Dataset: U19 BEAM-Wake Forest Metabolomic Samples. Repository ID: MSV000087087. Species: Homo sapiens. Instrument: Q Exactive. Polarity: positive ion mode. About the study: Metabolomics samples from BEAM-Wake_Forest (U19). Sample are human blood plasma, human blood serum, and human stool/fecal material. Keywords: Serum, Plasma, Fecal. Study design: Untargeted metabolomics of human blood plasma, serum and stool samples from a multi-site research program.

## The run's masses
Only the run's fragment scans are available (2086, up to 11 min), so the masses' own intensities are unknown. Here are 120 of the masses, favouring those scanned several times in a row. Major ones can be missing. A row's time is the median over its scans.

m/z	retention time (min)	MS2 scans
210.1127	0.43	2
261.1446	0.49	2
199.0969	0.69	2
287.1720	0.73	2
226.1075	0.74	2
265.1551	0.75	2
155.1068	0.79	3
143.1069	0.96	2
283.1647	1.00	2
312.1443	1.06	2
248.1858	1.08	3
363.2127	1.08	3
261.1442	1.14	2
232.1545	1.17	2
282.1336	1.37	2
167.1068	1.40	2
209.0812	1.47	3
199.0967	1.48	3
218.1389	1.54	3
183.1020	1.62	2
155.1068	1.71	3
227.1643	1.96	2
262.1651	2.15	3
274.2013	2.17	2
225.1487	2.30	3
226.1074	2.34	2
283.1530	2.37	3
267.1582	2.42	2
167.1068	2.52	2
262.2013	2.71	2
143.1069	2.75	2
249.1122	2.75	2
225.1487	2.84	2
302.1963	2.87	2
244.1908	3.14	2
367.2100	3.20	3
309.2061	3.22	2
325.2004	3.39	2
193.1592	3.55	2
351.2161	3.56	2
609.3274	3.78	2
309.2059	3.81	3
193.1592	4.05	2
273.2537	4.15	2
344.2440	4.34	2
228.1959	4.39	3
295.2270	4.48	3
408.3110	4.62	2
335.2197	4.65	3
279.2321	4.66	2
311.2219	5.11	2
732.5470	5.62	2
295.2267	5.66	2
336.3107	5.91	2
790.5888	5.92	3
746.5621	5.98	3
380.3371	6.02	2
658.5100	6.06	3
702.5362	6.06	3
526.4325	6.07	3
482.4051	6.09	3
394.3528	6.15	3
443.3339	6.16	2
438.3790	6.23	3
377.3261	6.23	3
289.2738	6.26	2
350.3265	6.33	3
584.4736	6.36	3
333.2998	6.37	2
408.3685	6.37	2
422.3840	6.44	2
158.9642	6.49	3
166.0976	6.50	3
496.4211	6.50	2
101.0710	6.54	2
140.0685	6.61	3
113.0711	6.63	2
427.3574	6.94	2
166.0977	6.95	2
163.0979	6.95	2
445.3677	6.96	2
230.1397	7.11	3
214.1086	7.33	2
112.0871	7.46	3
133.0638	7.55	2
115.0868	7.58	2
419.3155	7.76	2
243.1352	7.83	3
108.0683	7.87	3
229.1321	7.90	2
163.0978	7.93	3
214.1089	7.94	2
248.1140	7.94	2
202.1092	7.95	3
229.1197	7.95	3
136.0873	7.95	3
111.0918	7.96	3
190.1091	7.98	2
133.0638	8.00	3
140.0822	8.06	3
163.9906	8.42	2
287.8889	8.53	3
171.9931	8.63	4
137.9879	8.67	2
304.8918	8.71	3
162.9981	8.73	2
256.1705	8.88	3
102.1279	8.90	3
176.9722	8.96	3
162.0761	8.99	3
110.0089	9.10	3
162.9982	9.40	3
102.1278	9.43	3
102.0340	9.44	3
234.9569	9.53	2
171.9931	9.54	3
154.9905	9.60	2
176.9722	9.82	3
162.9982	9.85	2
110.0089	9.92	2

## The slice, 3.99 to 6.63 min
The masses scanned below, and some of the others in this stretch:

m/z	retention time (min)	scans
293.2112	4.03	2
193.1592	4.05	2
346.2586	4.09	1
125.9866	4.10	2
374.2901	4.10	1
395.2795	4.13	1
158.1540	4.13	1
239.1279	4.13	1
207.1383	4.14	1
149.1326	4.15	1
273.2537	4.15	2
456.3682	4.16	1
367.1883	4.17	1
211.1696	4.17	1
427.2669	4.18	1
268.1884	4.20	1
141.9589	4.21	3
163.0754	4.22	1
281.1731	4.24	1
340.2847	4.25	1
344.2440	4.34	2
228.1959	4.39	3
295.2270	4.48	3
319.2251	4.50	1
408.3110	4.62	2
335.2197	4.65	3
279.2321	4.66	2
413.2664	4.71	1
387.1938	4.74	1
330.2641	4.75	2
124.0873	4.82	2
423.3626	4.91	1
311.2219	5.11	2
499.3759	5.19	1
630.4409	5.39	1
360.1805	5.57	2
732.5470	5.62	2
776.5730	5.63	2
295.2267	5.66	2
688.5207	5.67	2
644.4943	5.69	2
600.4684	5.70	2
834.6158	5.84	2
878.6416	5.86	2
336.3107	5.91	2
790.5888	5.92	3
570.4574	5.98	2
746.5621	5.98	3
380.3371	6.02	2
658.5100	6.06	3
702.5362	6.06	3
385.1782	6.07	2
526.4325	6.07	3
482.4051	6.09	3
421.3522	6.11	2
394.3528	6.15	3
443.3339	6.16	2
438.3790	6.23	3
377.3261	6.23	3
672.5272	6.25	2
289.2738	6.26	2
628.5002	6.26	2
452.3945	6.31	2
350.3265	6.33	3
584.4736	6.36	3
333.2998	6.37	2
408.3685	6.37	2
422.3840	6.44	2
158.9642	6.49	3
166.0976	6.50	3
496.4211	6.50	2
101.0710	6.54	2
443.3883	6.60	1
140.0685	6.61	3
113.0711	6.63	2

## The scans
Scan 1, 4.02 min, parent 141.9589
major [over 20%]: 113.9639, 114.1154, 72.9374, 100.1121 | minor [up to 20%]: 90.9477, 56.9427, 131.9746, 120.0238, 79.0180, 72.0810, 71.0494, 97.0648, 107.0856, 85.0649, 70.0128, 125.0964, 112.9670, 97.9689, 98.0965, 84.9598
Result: Reads as inorganic or metal-containing ion.

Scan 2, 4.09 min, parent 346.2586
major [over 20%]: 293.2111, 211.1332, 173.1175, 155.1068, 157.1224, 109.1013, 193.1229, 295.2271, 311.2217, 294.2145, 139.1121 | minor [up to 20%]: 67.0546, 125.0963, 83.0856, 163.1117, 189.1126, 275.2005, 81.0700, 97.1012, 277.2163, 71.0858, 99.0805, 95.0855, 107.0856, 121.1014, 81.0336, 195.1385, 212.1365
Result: Likely formula C18H32O5 ([M+NH4]+, ion C18H36NO5+).
Fragment ions:
311.2217: C18H31O4+ (loss of H2O + NH3)
293.2111: C18H29O3+ (loss of 2 H2O + NH3)
275.2005: C18H27O2+
189.1126: C9H17O4+
173.1175: C9H17O3+
163.1117: C11H15O+
157.1224: C9H17O2+
155.1068: C9H15O2+
139.1121: C9H15O+
125.0963: C8H13O+
121.1014: C9H13+
109.1013: C8H13+
107.0856: C8H11+
99.0805: C6H11O+
97.1012: C7H13+
95.0855: C7H11+
83.0856: C6H11+
81.0700: C6H9+
81.0336: C5H5O+
71.0858: C5H11+
67.0546: C5H7+

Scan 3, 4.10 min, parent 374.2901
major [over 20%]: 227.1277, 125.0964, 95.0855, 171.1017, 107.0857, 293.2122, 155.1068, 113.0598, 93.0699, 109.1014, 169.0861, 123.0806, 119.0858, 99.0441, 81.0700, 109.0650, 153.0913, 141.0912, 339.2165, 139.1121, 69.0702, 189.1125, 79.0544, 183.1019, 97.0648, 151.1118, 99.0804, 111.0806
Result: Likely formula C20H36O5 ([M+NH4]+, ion C20H40NO5+). This scan alone may not settle the call.
Fragment ions:
293.2122: C18H29O3+
189.1125: C9H17O4+
183.1019: C10H15O3+
171.1017: C9H15O3+
169.0861: C9H13O3+
155.1068: C9H15O2+
153.0913: C9H13O2+
151.1118: C10H15O+
141.0912: C8H13O2+
139.1121: C9H15O+
125.0964: C8H13O+
123.0806: C8H11O+
119.0858: C9H11+
113.0598: C6H9O2+
111.0806: C7H11O+
109.1014: C8H13+
109.0650: C7H9O+
107.0857: C8H11+
99.0804: C6H11O+
99.0441: C5H7O2+
97.0648: C6H9O+
95.0855: C7H11+
93.0699: C7H9+
81.0700: C6H9+
79.0544: C6H7+
69.0702: C5H9+

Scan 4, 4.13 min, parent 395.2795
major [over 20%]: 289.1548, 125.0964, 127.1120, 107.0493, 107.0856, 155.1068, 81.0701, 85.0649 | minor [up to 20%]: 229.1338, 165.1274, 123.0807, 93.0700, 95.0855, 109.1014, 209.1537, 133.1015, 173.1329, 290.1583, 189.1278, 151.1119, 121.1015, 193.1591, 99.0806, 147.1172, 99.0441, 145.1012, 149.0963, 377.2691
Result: Tentative composition C23H39O5+.
Fragment ions:
377.2691: C23H37O4+ (loss of H2O)
209.1537: C13H21O2+
193.1591: C13H21O+
189.1278: C13H17O+
173.1329: C13H17+
165.1274: C11H17O+
155.1068: C9H15O2+
151.1119: C10H15O+
149.0963: C10H13O+
147.1172: C11H15+
145.1012: C11H13+
133.1015: C10H13+
127.1120: C8H15O+
125.0964: C8H13O+
123.0807: C8H11O+
121.1015: C9H13+
109.1014: C8H13+
107.0856: C8H11+
107.0493: C7H7O+
99.0806: C6H11O+
99.0441: C5H7O2+
95.0855: C7H11+
93.0700: C7H9+
85.0649: C5H9O+
81.0701: C6H9+

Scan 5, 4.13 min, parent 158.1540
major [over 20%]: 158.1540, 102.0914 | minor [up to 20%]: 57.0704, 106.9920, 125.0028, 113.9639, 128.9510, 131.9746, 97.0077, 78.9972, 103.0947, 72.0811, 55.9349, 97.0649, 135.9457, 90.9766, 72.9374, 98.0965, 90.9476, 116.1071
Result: Ion formula C9H20NO+; adduct and structure open.
Fragment ions:
158.1540: C9H20NO+ (precursor)
102.0914: C5H12NO+ (loss of C4H8)
72.0811: C4H10N+ (loss of C5H10O)
57.0704: C4H9+

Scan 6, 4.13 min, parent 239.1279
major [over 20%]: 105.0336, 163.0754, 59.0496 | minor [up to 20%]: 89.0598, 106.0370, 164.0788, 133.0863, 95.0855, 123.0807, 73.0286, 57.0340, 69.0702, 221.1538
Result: Likely formula C13H18O4 ([M+H]+, ion C13H19O4+).
Candidates for C13H18O4 [M+H]+, with the chance of each:
1-(2-hydroxypropoxy)propan-2-yl benzoate, CC(O)COCC(C)OC(=O)c1ccccc1 10%
not listed 90%
Fragment ions:
163.0754: C10H11O2+ (loss of C3H8O2)
133.0863: C6H13O3+
123.0807: C8H11O+
105.0336: C7H5O+
95.0855: C7H11+
89.0598: C4H9O2+
73.0286: C3H5O2+
59.0496: C3H7O+

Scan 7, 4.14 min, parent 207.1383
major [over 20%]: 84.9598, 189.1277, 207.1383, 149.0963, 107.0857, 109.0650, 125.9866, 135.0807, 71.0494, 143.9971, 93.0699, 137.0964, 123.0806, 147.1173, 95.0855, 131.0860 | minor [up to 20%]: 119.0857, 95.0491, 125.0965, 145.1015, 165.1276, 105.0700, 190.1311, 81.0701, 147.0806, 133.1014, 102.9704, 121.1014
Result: Ion formula C13H19O2+; adduct and structure open.
Fragment ions:
207.1383: C13H19O2+ (precursor)
189.1277: C13H17O+ (loss of H2O)
165.1276: C11H17O+ (loss of C2H2O)
149.0963: C10H13O+ (loss of C3H6O)
147.1173: C11H15+ (loss of C2H4O2)
147.0806: C10H11O+ (loss of C3H8O)
145.1015: C11H13+ (loss of C2H6O2)
137.0964: C9H13O+ (loss of C4H6O)
135.0807: C9H11O+ (loss of C4H8O)
133.1014: C10H13+ (loss of C3H6O2)
131.0860: C10H11+ (loss of C3H8O2)
125.0965: C8H13O+ (loss of C5H6O)
123.0806: C8H11O+ (loss of C5H8O)
121.1014: C9H13+ (loss of C4H6O2)
119.0857: C9H11+ (loss of C4H8O2)
109.0650: C7H9O+ (loss of C6H10O)
107.0857: C8H11+
105.0700: C8H9+
95.0855: C7H11+
95.0491: C6H7O+
93.0699: C7H9+
81.0701: C6H9+
71.0494: C4H7O+

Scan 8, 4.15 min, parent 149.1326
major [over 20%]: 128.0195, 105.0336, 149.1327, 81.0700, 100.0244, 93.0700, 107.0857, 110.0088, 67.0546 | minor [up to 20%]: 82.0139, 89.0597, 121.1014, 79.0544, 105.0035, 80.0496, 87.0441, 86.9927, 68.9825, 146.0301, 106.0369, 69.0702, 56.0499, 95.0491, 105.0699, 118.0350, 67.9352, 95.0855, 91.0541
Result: Ion formula C11H17+; adduct and structure open.

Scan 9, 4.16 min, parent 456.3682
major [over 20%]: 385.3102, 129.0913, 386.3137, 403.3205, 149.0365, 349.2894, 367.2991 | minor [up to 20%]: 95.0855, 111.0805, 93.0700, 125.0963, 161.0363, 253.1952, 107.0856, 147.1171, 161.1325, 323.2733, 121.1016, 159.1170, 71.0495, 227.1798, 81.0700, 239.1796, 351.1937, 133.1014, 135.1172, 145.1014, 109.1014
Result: Tentatively CC(O)C(O)CCC(C)C1CCC2C3C(O)CC4CC(O)CCC4(C)C3CC(O)C12C or a related isomer (C26H46O5, [M+NH4]+).
Candidates for C26H46O5 [M+NH4]+, with the chance of each:
CC(O)C(O)CCC(C)C1CCC2C3C(O)CC4CC(O)CCC4(C)C3CC(O)C12C 22%
CC(CCC(O)CCO)C1CCC2C3C(O)CC4CC(O)CCC4(C)C3CC(O)C12C 13%
not listed 65%
Fragment ions:
403.3205: C26H43O3+ (loss of 2 H2O + NH3)
385.3102: C26H41O2+
367.2991: C26H39O+
323.2733: C24H35+
239.1796: C18H23+
227.1798: C17H23+
161.1325: C12H17+
159.1170: C12H15+
147.1171: C11H15+
145.1014: C11H13+
135.1172: C10H15+
133.1014: C10H13+
129.0913: C7H13O2+
125.0963: C8H13O+
121.1016: C9H13+
111.0805: C7H11O+
109.1014: C8H13+
107.0856: C8H11+
95.0855: C7H11+
93.0700: C7H9+
81.0700: C6H9+
71.0495: C4H7O+

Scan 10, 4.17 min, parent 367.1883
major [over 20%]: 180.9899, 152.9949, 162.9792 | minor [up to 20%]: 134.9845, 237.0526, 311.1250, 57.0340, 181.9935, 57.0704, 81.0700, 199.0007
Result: Appears at about the same time as scan 2, and the two masses fit one molecule, C18H32O5, as [M+NH4]+ there and [M+K]+ here. So this ion is probably C18H32KO5+.
Fragment ions:
311.1250: C14H24KO5+ (loss of C4H8)
237.0526: C10H14KO4+
180.9899: C6H6KO4+
162.9792: C6H4KO3+
152.9949: C5H6KO3+
134.9845: C5H4KO2+
57.0340: C3H5O+

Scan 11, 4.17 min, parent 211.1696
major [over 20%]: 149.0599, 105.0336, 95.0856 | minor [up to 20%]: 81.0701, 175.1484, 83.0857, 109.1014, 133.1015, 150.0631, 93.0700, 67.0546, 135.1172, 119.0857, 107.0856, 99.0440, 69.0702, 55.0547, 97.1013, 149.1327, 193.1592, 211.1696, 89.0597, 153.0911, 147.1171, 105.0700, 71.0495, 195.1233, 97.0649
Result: Likely formula C13H22O2 ([M+H]+, ion C13H23O2+).

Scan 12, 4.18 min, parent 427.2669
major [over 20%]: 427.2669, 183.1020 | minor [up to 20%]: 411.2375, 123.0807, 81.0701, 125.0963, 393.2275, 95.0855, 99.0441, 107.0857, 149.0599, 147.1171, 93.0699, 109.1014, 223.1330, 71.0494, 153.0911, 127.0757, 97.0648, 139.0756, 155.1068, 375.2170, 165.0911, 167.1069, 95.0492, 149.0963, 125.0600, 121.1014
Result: Likely formula C21H40O7 ([M+Na]+, ion C21H40NaO7+). This ion alone may not settle the call.
Fragment ions:
427.2669: C21H40NaO7+ (precursor)
223.1330: C13H19O3+
183.1020: C10H15O3+
167.1069: C10H15O2+
165.0911: C10H13O2+
155.1068: C9H15O2+
153.0911: C9H13O2+
149.0963: C10H13O+
149.0599: C9H9O2+
147.1171: C11H15+
139.0756: C8H11O2+
127.0757: C7H11O2+
125.0963: C8H13O+
125.0600: C7H9O2+
123.0807: C8H11O+
121.1014: C9H13+
109.1014: C8H13+
107.0857: C8H11+
99.0441: C5H7O2+
97.0648: C6H9O+
95.0855: C7H11+
95.0492: C6H7O+
93.0699: C7H9+
81.0701: C6H9+
71.0494: C4H7O+

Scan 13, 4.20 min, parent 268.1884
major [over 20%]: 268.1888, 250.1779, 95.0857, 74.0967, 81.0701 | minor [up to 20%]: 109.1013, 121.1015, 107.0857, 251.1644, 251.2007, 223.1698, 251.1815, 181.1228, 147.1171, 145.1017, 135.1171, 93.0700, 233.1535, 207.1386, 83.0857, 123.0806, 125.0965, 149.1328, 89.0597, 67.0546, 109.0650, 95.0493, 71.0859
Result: Neutral losses: H2O to 250.1779. Small ions: 89.0597 C4H9O2+, 83.0857 C6H11+, 74.0967 C4H12N+, 71.0859 C5H11+, 67.0546 C5H7+. Formula candidates: C13H27NNaO3+ 0.27.

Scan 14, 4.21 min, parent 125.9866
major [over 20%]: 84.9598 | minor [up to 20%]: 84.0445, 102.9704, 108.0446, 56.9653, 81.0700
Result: Likely calcium adduct ion: CaC3H4NO2+.

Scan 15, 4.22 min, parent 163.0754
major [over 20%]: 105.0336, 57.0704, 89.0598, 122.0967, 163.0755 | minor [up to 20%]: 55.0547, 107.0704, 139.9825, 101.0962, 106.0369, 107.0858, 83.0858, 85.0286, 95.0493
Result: Likely formula C10H10O2 ([M+H]+, ion C10H11O2+). This scan alone may not settle the call.
Candidates for C10H10O2 [M+H]+, with the chance of each:
Allyl benzoate, C=CCOC(=O)c1ccccc1 26%
Benzoylacetone, CC(=O)CC(=O)c1ccccc1 20%
cyclopropyl benzoate, O=C(OC1CC1)c1ccccc1 8%
3-hydroxy-1-phenylbut-3-en-1-one, C=C(O)CC(=O)c1ccccc1 7%
not listed 39%
Fragment ions:
163.0755: C10H11O2+ (precursor)
107.0858: C8H11+ (loss of C2O2)
105.0336: C7H5O+ (loss of C3H6O)
55.0547: C4H7+

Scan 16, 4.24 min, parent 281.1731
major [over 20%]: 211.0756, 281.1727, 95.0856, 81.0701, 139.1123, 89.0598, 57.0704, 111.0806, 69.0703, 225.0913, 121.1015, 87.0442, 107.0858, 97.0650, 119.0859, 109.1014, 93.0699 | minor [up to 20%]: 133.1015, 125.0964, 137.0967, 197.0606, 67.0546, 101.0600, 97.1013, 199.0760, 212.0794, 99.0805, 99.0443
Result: Small ions: 139.1123 C9H15O+, 133.1015 C10H13+, 125.0964 C8H13O+, 121.1015 C9H13+, 111.0806 C7H11O+, 109.1014 C8H13+, 107.0858 C8H11+, 101.0600 C5H9O2+, 99.0805 C6H11O+, 99.0443 C5H7O2+, 97.1013 C7H13+, 97.0650 C6H9O+, 95.0856 C7H11+, 93.0699 C7H9+, 89.0598 C4H9O2+, 87.0442 C4H7O2+, 81.0701 C6H9+, 69.0703 C5H9+, 67.0546 C5H7+, 57.0704 C4H9+.

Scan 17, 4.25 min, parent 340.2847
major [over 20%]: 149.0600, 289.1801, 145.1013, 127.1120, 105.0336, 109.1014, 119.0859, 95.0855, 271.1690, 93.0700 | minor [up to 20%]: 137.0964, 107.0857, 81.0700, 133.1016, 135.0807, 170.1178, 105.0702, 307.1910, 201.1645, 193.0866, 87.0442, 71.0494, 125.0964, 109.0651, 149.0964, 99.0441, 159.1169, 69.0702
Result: Tentative composition C20H38NO3+.
Fragment ions:
170.1178: C9H16NO2+
159.1169: C12H15+
149.0964: C10H13O+
149.0600: C9H9O2+
145.1013: C11H13+
137.0964: C9H13O+
135.0807: C9H11O+
133.1016: C10H13+
127.1120: C8H15O+
125.0964: C8H13O+
119.0859: C9H11+
109.1014: C8H13+
109.0651: C7H9O+
107.0857: C8H11+
105.0702: C8H9+
105.0336: C7H5O+
99.0441: C5H7O2+
95.0855: C7H11+
93.0700: C7H9+
87.0442: C4H7O2+
81.0700: C6H9+
71.0494: C4H7O+
69.0702: C5H9+

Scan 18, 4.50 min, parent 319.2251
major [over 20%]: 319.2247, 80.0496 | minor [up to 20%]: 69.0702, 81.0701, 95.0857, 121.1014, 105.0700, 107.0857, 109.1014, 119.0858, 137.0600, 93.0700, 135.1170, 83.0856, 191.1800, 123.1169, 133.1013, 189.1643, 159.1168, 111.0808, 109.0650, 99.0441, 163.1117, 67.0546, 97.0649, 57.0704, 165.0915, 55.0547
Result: Tentative composition C18H32NaO3+. This ion alone may not settle the call.
Fragment ions:
319.2247: C18H32NaO3+ (precursor)
191.1800: C14H23+
189.1643: C14H21+
165.0915: C10H13O2+
163.1117: C11H15O+
159.1168: C12H15+
137.0600: C8H9O2+
135.1170: C10H15+
133.1013: C10H13+
123.1169: C9H15+
121.1014: C9H13+
119.0858: C9H11+
111.0808: C7H11O+
109.1014: C8H13+
109.0650: C7H9O+
107.0857: C8H11+
105.0700: C8H9+
99.0441: C5H7O2+
97.0649: C6H9O+
95.0857: C7H11+
93.0700: C7H9+
83.0856: C6H11+
81.0701: C6H9+
69.0702: C5H9+
67.0546: C5H7+
57.0704: C4H9+
55.0547: C4H7+

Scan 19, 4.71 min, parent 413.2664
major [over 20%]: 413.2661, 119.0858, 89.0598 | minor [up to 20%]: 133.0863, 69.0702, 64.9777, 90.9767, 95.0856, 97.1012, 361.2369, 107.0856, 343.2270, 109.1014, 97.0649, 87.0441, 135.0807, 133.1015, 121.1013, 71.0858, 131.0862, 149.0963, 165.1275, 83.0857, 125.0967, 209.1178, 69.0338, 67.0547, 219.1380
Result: Tentative composition C24H38NaO4+.
Fragment ions:
413.2661: C24H38NaO4+ (precursor)
361.2369: C22H33O4+ (loss of C2H5Na)
343.2270: C22H31O3+
219.1380: C14H19O2+
209.1178: C12H17O3+
165.1275: C11H17O+
149.0963: C10H13O+
135.0807: C9H11O+
133.1015: C10H13+
131.0862: C10H11+
125.0967: C8H13O+
121.1013: C9H13+
119.0858: C9H11+
109.1014: C8H13+
107.0856: C8H11+
97.1012: C7H13+
97.0649: C6H9O+
95.0856: C7H11+
87.0441: C4H7O2+
83.0857: C6H11+
71.0858: C5H11+
69.0702: C5H9+
69.0338: C4H5O+
67.0547: C5H7+

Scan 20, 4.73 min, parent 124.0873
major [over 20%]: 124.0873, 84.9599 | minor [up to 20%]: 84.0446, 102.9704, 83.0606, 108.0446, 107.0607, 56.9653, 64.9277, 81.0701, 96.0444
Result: Tentative composition C6H10N3+. The call may need more than this one scan.

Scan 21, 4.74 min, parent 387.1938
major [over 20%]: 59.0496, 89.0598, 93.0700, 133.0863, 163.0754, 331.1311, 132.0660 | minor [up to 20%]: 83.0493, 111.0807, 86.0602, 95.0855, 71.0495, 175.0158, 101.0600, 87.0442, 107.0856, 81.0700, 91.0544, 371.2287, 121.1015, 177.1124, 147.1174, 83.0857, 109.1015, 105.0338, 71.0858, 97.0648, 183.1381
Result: Tentative composition C21H32KO4+.
Fragment ions:
331.1311: C17H24KO4+ (loss of C4H8)
183.1381: C11H19O2+
175.0158: C8H8KO2+
163.0754: C10H11O2+
147.1174: C11H15+
121.1015: C9H13+
111.0807: C7H11O+
109.1015: C8H13+
107.0856: C8H11+
105.0338: C7H5O+
101.0600: C5H9O2+
97.0648: C6H9O+
95.0855: C7H11+
93.0700: C7H9+
91.0544: C7H7+
87.0442: C4H7O2+
83.0857: C6H11+
83.0493: C5H7O+
81.0700: C6H9+
71.0858: C5H11+
71.0495: C4H7O+
59.0496: C3H7O+

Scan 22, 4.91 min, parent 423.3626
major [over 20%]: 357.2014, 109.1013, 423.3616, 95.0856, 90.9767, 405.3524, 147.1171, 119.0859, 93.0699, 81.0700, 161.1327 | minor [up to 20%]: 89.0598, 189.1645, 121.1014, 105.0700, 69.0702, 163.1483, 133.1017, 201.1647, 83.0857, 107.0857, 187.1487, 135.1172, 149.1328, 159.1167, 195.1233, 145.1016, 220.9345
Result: Tentative composition C30H47O+.
Fragment ions:
423.3616: C30H47O+ (precursor)
405.3524: C30H45+ (loss of H2O)
201.1647: C15H21+
189.1645: C14H21+
187.1487: C14H19+
163.1483: C12H19+
161.1327: C12H17+
159.1167: C12H15+
149.1328: C11H17+
147.1171: C11H15+
145.1016: C11H13+
135.1172: C10H15+
133.1017: C10H13+
121.1014: C9H13+
119.0859: C9H11+
109.1013: C8H13+
107.0857: C8H11+
105.0700: C8H9+
95.0856: C7H11+
93.0699: C7H9+
83.0857: C6H11+
81.0700: C6H9+
69.0702: C5H9+

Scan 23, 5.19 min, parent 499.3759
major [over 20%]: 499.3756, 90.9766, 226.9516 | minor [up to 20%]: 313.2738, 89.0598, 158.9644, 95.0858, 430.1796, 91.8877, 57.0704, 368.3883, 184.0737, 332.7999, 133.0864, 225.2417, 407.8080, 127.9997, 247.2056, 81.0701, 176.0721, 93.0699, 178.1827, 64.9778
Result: Small ions: 133.0864 C6H13O3+, 95.0858 C7H11+, 93.0699 C7H9+, 89.0598 C4H9O2+, 81.0701 C6H9+, 57.0704 C4H9+.

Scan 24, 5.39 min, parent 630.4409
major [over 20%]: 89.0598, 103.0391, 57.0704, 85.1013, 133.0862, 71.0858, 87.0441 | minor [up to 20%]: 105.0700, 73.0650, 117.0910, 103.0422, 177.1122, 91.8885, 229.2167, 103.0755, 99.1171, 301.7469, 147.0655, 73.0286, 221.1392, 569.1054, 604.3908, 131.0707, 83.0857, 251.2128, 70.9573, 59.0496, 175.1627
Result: Tentatively CCCCCCCCCCOCCOCCOCCOCCOCCOCCOCCOCCOCCOCC(=O)O or a related isomer (C30H60O12, [M+NH4]+).
Fragment ions:
229.2167: C14H29O2+
221.1392: C10H21O5+
177.1122: C8H17O4+
147.0655: C6H11O4+
133.0862: C6H13O3+
131.0707: C6H11O3+
117.0910: C6H13O2+
105.0700: C8H9+
103.0755: C5H11O2+
103.0391: C4H7O3+
99.1171: C7H15+
89.0598: C4H9O2+
87.0441: C4H7O2+
85.1013: C6H13+
83.0857: C6H11+
73.0650: C4H9O+
73.0286: C3H5O2+
71.0858: C5H11+
59.0496: C3H7O+
57.0704: C4H9+

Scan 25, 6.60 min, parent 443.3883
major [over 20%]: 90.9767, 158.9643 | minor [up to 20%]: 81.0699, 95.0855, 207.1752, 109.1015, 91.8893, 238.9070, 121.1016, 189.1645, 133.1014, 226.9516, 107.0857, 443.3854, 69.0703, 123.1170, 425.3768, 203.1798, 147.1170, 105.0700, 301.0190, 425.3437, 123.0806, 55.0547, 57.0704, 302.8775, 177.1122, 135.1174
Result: Ion formula C30H51O2+; adduct and structure open. Some main peaks are unassigned, so the spectrum may be mixed.

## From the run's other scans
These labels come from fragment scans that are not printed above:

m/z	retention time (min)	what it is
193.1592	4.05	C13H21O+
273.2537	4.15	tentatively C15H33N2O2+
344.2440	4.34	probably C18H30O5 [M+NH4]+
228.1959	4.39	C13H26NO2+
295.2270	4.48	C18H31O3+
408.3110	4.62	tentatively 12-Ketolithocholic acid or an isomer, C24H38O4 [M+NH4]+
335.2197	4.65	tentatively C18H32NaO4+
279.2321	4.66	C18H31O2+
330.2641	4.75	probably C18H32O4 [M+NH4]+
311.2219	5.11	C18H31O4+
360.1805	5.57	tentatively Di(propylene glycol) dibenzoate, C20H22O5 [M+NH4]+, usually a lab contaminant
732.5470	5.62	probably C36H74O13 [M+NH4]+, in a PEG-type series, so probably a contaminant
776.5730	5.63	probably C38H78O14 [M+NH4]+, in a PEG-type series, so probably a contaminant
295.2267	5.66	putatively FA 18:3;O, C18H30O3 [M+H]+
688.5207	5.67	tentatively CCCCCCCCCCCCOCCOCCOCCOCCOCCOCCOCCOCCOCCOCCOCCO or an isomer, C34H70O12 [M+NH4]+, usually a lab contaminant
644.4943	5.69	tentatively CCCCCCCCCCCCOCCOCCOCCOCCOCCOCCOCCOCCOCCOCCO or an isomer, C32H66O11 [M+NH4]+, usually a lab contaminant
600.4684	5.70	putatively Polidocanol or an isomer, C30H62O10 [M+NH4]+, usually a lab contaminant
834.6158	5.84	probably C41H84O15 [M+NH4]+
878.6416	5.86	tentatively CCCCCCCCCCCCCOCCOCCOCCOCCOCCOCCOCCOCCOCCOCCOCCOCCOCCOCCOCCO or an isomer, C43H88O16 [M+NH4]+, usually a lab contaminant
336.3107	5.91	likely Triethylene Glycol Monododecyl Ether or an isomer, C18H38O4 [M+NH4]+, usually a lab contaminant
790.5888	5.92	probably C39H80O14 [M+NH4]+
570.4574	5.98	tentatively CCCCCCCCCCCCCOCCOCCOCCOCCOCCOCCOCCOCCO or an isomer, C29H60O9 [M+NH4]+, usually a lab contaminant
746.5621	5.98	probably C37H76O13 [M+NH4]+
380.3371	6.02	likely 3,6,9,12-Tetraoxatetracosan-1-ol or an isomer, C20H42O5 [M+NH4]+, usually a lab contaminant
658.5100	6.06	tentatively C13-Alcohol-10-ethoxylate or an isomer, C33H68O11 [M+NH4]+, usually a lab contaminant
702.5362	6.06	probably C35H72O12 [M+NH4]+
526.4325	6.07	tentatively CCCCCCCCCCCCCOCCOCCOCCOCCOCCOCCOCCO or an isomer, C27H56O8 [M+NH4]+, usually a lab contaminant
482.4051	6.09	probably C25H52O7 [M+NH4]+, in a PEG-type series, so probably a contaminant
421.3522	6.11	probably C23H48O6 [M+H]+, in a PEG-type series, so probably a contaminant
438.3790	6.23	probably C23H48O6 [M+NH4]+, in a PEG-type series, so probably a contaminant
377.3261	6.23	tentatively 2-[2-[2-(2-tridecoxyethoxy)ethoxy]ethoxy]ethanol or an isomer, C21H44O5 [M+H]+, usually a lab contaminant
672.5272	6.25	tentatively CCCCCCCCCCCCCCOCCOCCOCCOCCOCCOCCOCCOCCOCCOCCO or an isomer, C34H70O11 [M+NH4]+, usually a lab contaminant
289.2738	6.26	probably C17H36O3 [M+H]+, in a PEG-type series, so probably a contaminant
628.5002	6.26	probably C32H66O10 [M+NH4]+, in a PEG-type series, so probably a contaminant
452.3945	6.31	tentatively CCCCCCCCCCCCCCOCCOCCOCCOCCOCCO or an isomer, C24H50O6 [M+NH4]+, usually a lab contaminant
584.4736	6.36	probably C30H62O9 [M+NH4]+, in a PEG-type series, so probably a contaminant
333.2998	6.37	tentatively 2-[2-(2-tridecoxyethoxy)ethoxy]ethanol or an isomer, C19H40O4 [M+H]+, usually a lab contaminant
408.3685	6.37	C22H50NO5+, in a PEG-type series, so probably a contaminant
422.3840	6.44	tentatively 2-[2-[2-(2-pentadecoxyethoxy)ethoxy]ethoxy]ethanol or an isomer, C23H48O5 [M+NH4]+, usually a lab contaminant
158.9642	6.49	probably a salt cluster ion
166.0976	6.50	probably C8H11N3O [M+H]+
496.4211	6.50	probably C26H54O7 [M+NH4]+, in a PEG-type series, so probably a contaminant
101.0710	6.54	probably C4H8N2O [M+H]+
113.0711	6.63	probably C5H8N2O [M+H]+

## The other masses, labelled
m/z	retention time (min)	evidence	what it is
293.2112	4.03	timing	probably [M+H-2H2O]+ of the molecule that gives 346.2586 (C18H32O5)
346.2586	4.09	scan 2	probably C18H32O5 [M+NH4]+
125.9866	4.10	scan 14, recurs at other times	probably a calcium adduct ion (perhaps background, or a peak's tail)
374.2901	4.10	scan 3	probably C20H36O5 [M+NH4]+
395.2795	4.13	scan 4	tentatively C23H39O5+
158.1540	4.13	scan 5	C9H20NO+
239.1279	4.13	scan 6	probably C13H18O4 [M+H]+
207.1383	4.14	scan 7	C13H19O2+
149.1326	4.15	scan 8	probably C11H17+
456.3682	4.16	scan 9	tentatively CC(O)C(O)CCC(C)C1CCC2C3C(O)CC4CC(O)CCC4(C)C3CC(O)C12C or an isomer, C26H46O5 [M+NH4]+
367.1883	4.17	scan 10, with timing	probably [M+K]+ of the molecule that gives 346.2586 (C18H32O5)
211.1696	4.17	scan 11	probably C13H22O2 [M+H]+
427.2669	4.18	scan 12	probably C21H40O7 [M+Na]+
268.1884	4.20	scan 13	unknown
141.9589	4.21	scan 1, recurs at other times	probably an inorganic or metal-containing ion (perhaps background, or a peak's tail)
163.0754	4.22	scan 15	probably C10H10O2 [M+H]+
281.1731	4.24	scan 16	unknown
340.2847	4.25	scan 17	tentatively C20H38NO3+
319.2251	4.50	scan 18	tentatively C18H32NaO3+
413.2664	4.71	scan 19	tentatively C24H38NaO4+
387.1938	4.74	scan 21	tentatively C21H32KO4+
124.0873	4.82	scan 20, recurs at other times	tentatively C6H10N3+ (perhaps background, or a peak's tail)
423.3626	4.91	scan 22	tentatively C30H47O+
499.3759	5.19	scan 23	unknown
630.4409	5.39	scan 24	tentatively CCCCCCCCCCOCCOCCOCCOCCOCCOCCOCCOCCOCCOCC(=O)O or an isomer, C30H60O12 [M+NH4]+, usually a lab contaminant
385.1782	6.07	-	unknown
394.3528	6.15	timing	probably [M+NH4]+ of the molecule that gives 377.3261 (C21H44O5), usually a lab contaminant
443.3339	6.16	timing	probably [M+Na]+ of the molecule that gives 421.3522 (C23H48O6), in a PEG-type series, so probably a contaminant
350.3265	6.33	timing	probably [M+NH4]+ of the molecule that gives 333.2998 (tentatively 2-[2-(2-tridecoxyethoxy)ethoxy]ethanol or an isomer), usually a lab contaminant
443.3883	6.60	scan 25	probably C30H51O2+ (the spectrum may be mixed)
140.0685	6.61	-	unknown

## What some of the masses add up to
- At 4.09 min, 3 masses probably come from one molecule, C18H32O5: 346.2586 [M+NH4]+, 367.1883 [M+K]+ and 293.2112 [M+H-2H2O]+.
- At 6.11 min, 2 masses probably come from one molecule, C23H48O6, in a PEG-type series, so probably a contaminant: 421.3522 [M+H]+ and 443.3339 [M+Na]+.
- At 6.23 min, 2 masses probably come from one molecule, tentatively 2-[2-[2-(2-tridecoxyethoxy)ethoxy]ethoxy]ethanol or an isomer (C21H44O5), usually a lab contaminant: 377.3261 [M+H]+ and 394.3528 [M+NH4]+.
- At 6.37 min, 2 masses probably come from one molecule, tentatively 2-[2-(2-tridecoxyethoxy)ethoxy]ethanol or an isomer (C19H40O4), usually a lab contaminant: 333.2998 [M+H]+ and 350.3265 [M+NH4]+.